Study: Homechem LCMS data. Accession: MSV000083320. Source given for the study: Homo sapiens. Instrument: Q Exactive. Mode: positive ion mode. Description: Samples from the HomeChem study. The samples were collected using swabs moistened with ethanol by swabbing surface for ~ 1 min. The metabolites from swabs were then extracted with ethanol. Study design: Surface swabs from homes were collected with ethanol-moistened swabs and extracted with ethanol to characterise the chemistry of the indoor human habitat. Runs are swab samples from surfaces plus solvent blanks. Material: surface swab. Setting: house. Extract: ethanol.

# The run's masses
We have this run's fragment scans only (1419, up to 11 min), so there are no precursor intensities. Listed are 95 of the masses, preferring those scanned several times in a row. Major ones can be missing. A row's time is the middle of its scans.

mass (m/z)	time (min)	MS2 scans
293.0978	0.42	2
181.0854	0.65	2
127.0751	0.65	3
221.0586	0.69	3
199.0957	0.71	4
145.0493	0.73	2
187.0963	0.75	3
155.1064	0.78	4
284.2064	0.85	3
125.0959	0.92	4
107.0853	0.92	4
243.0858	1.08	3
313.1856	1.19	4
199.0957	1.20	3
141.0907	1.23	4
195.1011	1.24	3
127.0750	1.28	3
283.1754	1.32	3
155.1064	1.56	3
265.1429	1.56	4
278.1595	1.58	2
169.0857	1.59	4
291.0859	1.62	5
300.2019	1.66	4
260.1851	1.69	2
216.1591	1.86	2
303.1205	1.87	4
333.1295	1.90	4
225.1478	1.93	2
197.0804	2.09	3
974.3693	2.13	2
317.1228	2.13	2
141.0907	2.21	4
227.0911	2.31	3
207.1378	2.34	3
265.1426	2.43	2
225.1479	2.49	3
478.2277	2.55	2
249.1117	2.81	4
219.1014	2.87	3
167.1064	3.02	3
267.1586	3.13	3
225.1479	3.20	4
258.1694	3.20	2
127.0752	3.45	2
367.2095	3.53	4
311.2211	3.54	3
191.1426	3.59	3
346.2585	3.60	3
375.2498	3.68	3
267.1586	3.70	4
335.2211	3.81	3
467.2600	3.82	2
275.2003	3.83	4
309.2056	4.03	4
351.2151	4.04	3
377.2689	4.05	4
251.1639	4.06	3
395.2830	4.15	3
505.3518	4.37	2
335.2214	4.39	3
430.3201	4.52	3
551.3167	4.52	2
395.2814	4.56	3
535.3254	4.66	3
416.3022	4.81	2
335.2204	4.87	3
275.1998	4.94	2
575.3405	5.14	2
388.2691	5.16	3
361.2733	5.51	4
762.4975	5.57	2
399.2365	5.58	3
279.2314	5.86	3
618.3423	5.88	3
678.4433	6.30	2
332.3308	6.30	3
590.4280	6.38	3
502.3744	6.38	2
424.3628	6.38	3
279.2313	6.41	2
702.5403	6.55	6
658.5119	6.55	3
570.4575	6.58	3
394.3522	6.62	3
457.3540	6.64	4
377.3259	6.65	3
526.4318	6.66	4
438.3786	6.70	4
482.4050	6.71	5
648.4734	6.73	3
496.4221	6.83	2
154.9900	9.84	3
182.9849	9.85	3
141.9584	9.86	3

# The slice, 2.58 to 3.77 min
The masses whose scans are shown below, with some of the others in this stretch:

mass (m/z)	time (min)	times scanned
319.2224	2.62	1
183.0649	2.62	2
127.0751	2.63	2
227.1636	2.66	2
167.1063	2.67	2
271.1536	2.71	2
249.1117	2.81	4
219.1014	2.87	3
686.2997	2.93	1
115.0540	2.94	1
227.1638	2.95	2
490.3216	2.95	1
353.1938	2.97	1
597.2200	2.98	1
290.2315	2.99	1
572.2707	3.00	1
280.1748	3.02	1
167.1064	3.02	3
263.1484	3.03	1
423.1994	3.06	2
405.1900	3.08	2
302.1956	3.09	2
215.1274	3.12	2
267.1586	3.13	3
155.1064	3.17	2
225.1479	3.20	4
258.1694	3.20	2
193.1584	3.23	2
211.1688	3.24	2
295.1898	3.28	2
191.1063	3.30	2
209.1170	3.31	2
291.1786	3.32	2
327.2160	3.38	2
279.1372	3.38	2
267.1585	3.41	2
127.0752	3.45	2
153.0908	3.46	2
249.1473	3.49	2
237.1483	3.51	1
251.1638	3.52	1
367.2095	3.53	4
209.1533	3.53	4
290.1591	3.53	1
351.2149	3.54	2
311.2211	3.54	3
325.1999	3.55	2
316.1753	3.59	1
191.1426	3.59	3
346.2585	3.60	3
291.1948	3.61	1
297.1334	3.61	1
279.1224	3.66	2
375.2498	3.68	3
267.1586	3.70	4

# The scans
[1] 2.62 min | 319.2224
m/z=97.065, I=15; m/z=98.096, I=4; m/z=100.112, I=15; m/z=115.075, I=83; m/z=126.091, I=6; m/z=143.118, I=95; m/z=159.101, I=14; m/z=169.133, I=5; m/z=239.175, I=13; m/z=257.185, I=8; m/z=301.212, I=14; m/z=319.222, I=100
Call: Assigned product ions: 143.118 C7H15N2O+, 115.075 C6H11O2+. Ion C15H31N2O5+, likely [M+H]+ of C15H30N2O5; structure open.

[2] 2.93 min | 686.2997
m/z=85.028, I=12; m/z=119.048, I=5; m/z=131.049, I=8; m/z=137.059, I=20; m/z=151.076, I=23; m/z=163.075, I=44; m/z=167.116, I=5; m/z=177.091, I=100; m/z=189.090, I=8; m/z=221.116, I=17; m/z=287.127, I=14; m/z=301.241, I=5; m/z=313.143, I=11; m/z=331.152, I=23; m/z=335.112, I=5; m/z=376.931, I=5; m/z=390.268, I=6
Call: Fragments: 331.152 C19H23O5+, 221.116 C13H17O3+, 177.091 C11H13O2+, 163.075 C10H11O2+, 151.076 C9H11O2+, 137.059 C8H9O2+. Ion C32H48NO15+, likely [M+NH4]+ of C32H44O15; structure open. Likely class: 2-arylbenzofuran flavonoids.
Structure candidates for C32H44O15 [M+NH4]+, most likely first: COc1cc(C2Oc3c(OC)cc(CCCO)cc3C2COC2OC(COC3OC(C)C(O)C(O)C3O)C(O)C(O)C2O)ccc1O 0.18 | COc1cc(C2Oc3c(OC)cc(CCCOC4OC(CO)C(O)C(O)C4O)cc3C2COC2OC(C)C(O)C(O)C2O)ccc1O 0.14 | COc1cc(C2Oc3c(OC)cc(CCCO)cc3C2COC2OC(CO)C(O)C(O)C2O)ccc1OC1OC(C)C(O)C(O)C1O (in silico) 0.06 | not listed 0.62

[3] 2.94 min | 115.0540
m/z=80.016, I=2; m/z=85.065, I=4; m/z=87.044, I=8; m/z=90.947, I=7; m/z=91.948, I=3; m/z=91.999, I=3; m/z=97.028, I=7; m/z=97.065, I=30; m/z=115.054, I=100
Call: No confident match or formula.

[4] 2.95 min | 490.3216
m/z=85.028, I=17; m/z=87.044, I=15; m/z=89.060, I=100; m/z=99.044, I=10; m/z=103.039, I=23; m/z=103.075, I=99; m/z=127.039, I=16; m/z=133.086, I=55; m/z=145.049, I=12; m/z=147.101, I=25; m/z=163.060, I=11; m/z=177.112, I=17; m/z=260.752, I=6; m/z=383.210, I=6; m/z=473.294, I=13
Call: Assigned product ions: 147.101 C7H15O3+, 133.086 C6H13O3+, 103.075 C5H11O2+, 89.060 C4H9O2+. Tentatively COCCOCCOCCOCCOCCOCCOCCOCCOCCOCCO (C21H44O11, [M+NH4]+). Likely class: Organooxygen compounds.
Structure candidates for C21H44O11 [M+NH4]+, most likely first: COCCOCCOCCOCCOCCOCCOCCOCCOCCOCCO 0.69 | not listed 0.31

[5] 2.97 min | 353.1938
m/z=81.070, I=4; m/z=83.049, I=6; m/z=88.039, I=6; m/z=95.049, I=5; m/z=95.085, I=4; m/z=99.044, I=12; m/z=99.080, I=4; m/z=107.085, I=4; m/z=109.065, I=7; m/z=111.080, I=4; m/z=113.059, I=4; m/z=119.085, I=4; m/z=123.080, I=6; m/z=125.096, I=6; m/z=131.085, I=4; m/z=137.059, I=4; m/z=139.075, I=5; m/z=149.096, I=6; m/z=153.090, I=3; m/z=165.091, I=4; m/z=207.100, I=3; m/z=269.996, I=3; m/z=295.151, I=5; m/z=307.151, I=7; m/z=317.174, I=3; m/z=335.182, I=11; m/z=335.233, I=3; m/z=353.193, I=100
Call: Mass differences fit 2 H2O to 317.174. Fragments with one fitting formula: 149.096 C10H13O+, 109.065 C7H9O+, 99.044 C5H7O2+, 88.039 C3H6NO2+, 83.049 C5H7O+.

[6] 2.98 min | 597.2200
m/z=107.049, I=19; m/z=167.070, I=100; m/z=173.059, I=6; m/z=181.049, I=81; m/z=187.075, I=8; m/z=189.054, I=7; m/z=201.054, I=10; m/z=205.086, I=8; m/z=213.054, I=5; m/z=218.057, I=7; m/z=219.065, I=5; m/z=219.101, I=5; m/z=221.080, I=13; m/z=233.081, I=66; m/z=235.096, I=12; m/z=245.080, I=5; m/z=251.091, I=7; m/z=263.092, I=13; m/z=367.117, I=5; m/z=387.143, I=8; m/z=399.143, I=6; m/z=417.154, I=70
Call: Fragment formulas: 181.049 C9H9O4+, 167.070 C9H11O3+. Tentatively COc1cc(C(=O)C2COC(c3cc(OC)c(OC4OC(CO)C(O)C(O)C4O)c(OC)c3)C2CO)cc(OC)c1O or a related isomer (C28H36O14, [M+H]+). Likely class: Lignan glycosides.

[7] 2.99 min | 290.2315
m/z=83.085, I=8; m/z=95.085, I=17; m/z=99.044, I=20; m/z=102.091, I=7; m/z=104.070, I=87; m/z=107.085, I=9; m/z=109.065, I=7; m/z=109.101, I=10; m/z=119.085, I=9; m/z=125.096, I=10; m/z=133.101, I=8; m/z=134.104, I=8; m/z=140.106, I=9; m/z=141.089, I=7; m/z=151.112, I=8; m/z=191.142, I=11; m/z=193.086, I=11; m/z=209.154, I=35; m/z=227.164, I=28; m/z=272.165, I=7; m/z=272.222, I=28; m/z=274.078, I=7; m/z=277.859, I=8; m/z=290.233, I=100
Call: Assigned product ions: 227.164 C13H23O3+, 209.154 C13H21O2+, 104.070 C4H10NO2+. Best ion formula, uncertain: C15H32NO4+.

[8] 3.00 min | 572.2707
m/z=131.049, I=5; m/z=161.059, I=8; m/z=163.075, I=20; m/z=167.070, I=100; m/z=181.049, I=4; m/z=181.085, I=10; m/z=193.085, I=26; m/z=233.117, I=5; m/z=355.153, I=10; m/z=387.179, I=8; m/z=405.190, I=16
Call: Fragments: 193.085 C11H13O3+, 167.070 C9H11O3+, 163.075 C10H11O2+. Tentatively Ssioriside, COc1cc(CC(CO)C(COC2OCC(O)C(O)C2O)Cc2cc(OC)c(O)c(OC)c2)cc(OC)c1O or a related isomer (C27H38O12, [M+NH4]+). Likely class: Lignan glycosides.

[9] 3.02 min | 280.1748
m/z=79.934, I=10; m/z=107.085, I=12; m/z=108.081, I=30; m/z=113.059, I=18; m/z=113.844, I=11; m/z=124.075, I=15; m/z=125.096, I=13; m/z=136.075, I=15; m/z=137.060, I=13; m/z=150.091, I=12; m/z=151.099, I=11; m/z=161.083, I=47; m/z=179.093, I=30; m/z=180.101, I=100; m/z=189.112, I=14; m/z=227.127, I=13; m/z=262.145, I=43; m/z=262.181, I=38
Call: Mass differences fit C3H9NO2 to 189.112. Fragment formulas: 227.127 C12H19O4+, 189.112 C9H17O4+, 180.101 C10H14NO2+, 113.059 C6H9O2+. Best ion formula, uncertain: C12H26NO6+.

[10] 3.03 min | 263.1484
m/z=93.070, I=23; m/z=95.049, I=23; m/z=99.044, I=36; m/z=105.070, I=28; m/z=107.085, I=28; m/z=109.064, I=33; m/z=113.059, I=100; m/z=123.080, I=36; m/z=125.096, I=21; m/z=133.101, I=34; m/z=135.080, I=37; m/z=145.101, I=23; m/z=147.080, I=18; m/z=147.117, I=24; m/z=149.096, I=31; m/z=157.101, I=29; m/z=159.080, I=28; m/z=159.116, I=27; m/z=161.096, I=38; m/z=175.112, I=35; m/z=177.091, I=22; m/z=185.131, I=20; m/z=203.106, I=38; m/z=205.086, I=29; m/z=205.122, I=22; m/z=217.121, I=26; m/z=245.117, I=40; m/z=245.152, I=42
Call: Fragment formulas: 161.096 C11H13O+, 113.059 C6H9O2+. Best ion formula, uncertain: C12H23O6+.
Structure candidates for C12H22O6 [M+H]+, most likely first: CC1(C)OCC(C2OC(C)(C)OC2C(O)CO)O1 0.14 | not listed 0.86

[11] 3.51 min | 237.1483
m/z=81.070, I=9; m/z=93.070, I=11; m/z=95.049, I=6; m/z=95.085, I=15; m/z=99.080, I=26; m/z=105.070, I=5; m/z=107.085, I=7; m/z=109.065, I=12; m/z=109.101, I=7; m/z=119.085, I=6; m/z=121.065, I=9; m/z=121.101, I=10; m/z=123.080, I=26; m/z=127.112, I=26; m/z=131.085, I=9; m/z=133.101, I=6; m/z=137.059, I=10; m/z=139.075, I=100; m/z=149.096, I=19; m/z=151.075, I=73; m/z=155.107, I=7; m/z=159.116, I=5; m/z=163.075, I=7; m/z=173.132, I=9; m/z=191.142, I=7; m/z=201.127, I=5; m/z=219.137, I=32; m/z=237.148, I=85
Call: Fragments: 219.137 C14H19O2+, 151.075 C9H11O2+, 139.075 C8H11O2+, 127.112 C8H15O+, 123.080 C8H11O+, 99.080 C6H11O+. Composition C14H21O3+; not identified further.

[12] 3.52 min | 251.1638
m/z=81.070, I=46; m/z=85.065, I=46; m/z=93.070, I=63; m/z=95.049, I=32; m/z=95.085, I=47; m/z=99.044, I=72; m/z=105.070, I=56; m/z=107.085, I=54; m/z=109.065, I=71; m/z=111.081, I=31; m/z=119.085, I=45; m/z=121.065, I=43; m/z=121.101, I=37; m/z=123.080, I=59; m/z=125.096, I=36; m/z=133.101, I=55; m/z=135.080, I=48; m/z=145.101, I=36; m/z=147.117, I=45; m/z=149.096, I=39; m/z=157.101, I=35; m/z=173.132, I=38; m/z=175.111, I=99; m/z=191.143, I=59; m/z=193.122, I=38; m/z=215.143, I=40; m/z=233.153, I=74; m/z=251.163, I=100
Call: Fragment formulas: 233.153 C15H21O2+, 175.111 C12H15O+, 109.065 C7H9O+, 99.044 C5H7O2+. Composition C15H23O3+; not identified further.

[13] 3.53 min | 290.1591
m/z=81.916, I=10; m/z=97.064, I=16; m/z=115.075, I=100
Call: Peaks explained: 115.075 C6H11O2+, 97.064 C6H9O+. Composition C13H24NO6+; not identified further.

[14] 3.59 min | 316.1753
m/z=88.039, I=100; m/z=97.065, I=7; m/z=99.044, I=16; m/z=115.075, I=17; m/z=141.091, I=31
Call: Level 4: C15H26NO6+.

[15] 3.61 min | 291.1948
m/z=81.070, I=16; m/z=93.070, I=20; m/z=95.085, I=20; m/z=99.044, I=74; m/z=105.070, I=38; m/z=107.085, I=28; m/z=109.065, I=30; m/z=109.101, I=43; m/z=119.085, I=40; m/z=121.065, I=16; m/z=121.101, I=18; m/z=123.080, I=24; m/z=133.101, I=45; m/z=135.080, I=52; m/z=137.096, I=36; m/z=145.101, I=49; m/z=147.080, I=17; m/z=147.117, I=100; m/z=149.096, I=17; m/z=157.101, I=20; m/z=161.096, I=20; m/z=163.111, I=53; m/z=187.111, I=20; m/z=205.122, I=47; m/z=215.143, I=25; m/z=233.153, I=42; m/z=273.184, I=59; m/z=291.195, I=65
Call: Fragments: 273.184 C18H25O2+, 147.117 C11H15+, 99.044 C5H7O2+. Composition C18H27O3+; not identified further.

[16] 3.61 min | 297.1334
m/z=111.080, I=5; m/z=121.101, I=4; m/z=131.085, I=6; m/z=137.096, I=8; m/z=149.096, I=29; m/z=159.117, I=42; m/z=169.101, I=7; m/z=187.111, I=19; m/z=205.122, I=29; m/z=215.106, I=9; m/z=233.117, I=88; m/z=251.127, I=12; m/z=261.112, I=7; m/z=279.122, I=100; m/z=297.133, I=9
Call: Peaks explained: 279.122 C15H19O5+, 233.117 C14H17O3+. Composition C15H21O6+; not identified further.

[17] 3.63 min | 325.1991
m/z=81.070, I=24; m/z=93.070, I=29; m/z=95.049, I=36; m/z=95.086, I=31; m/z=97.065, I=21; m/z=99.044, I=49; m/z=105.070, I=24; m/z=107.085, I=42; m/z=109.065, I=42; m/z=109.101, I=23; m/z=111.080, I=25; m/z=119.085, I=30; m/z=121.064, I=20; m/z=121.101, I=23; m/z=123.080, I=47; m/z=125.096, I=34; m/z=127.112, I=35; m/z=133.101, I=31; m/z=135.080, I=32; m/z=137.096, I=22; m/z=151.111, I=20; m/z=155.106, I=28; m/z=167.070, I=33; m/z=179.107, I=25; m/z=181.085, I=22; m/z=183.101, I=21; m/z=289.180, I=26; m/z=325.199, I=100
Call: Fragment formulas: 123.080 C8H11O+, 109.065 C7H9O+, 107.085 C8H11+, 99.044 C5H7O2+. Composition C18H29O5+; not identified further.

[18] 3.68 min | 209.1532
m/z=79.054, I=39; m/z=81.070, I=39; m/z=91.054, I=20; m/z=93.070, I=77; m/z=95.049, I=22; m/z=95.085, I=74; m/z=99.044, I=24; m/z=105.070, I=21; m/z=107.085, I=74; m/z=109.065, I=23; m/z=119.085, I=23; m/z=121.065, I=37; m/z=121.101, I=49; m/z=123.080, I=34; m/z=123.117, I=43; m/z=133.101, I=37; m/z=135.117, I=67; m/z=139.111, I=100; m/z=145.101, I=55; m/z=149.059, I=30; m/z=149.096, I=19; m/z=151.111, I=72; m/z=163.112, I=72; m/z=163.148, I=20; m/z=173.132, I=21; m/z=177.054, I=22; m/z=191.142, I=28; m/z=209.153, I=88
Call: Fragments: 139.111 C9H15O+, 93.070 C7H9+. Composition C13H21O2+; not identified further.

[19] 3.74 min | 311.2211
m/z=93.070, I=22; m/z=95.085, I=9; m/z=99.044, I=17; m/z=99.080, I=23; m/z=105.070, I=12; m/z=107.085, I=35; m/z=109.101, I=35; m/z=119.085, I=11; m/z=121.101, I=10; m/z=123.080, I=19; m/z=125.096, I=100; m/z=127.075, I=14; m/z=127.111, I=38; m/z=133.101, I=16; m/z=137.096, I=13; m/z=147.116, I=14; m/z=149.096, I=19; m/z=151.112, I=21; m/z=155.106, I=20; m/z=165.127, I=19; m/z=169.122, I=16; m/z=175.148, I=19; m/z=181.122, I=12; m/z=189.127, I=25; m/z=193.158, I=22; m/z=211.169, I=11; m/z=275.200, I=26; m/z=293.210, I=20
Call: Assigned product ions: 275.200 C18H27O2+, 127.111 C8H15O+, 109.101 C8H13+, 107.085 C8H11+, 99.080 C6H11O+, 93.070 C7H9+. Composition C18H31O4+; not identified further.

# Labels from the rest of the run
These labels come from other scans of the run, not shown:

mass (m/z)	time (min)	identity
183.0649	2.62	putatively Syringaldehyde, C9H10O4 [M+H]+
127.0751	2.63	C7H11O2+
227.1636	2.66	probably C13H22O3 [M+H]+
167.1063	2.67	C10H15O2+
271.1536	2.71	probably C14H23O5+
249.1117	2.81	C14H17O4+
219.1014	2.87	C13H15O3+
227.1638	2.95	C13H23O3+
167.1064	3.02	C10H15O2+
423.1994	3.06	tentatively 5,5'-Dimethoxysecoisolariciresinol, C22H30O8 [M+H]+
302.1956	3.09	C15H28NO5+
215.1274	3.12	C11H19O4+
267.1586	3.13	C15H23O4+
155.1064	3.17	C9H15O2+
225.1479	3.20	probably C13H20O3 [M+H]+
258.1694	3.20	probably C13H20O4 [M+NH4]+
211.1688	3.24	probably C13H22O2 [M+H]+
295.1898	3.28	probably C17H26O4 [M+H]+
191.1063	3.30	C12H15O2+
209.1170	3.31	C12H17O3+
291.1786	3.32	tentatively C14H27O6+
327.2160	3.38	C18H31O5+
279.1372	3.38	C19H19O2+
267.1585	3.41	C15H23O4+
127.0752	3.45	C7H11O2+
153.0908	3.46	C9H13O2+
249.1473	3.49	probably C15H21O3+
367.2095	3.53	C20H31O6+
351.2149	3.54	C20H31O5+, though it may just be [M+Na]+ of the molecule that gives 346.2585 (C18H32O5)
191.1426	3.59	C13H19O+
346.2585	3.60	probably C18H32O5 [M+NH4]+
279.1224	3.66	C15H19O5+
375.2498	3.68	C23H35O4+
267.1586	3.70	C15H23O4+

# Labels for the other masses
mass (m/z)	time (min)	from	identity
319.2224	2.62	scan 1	probably C15H30N2O5 [M+H]+
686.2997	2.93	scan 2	probably C32H44O15 [M+NH4]+
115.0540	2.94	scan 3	unlabelled
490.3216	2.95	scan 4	tentatively COCCOCCOCCOCCOCCOCCOCCOCCOCCOCCO, C21H44O11 [M+NH4]+, usually a lab contaminant
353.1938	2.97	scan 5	unlabelled
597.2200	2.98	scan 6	tentatively COc1cc(C(=O)C2COC(c3cc(OC)c(OC4OC(CO)C(O)C(O)C4O)c(OC)c3)C2CO)cc(OC)c1O or an isomer, C28H36O14 [M+H]+
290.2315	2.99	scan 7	tentatively C15H32NO4+
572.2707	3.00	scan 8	tentatively Ssioriside or an isomer, C27H38O12 [M+NH4]+
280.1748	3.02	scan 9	tentatively C12H26NO6+
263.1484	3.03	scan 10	tentatively C12H23O6+
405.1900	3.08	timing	probably [M+H-H2O]+ of the molecule that gives 423.1994 (tentatively 5,5'-Dimethoxysecoisolariciresinol)
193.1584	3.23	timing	probably [M+H-H2O]+ of the molecule that gives 211.1688 (C13H22O2)
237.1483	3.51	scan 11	C14H21O3+
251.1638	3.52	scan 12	C15H23O3+
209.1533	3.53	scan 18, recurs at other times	C13H21O2+ (perhaps background, or a peak's tail)
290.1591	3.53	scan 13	C13H24NO6+
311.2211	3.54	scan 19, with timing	probably [M+H-H2O]+ of the molecule that gives 346.2585 (C18H32O5)
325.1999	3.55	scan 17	C18H29O5+
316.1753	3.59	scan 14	C15H26NO6+
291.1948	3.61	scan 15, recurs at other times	C18H27O3+ (perhaps background, or a peak's tail)
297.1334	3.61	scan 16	C15H21O6+

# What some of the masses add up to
- At 3.06 min, 2 masses probably come from one molecule, tentatively 5,5'-Dimethoxysecoisolariciresinol (C22H30O8): 423.1994 [M+H]+ and 405.1900 [M+H-H2O]+.
- At 3.24 min, 2 masses probably come from one molecule, C13H22O2: 211.1688 [M+H]+ and 193.1584 [M+H-H2O]+.
- At 3.60 min, 2 masses probably come from one molecule, C18H32O5: 346.2585 [M+NH4]+ and 311.2211 [M+H-H2O]+.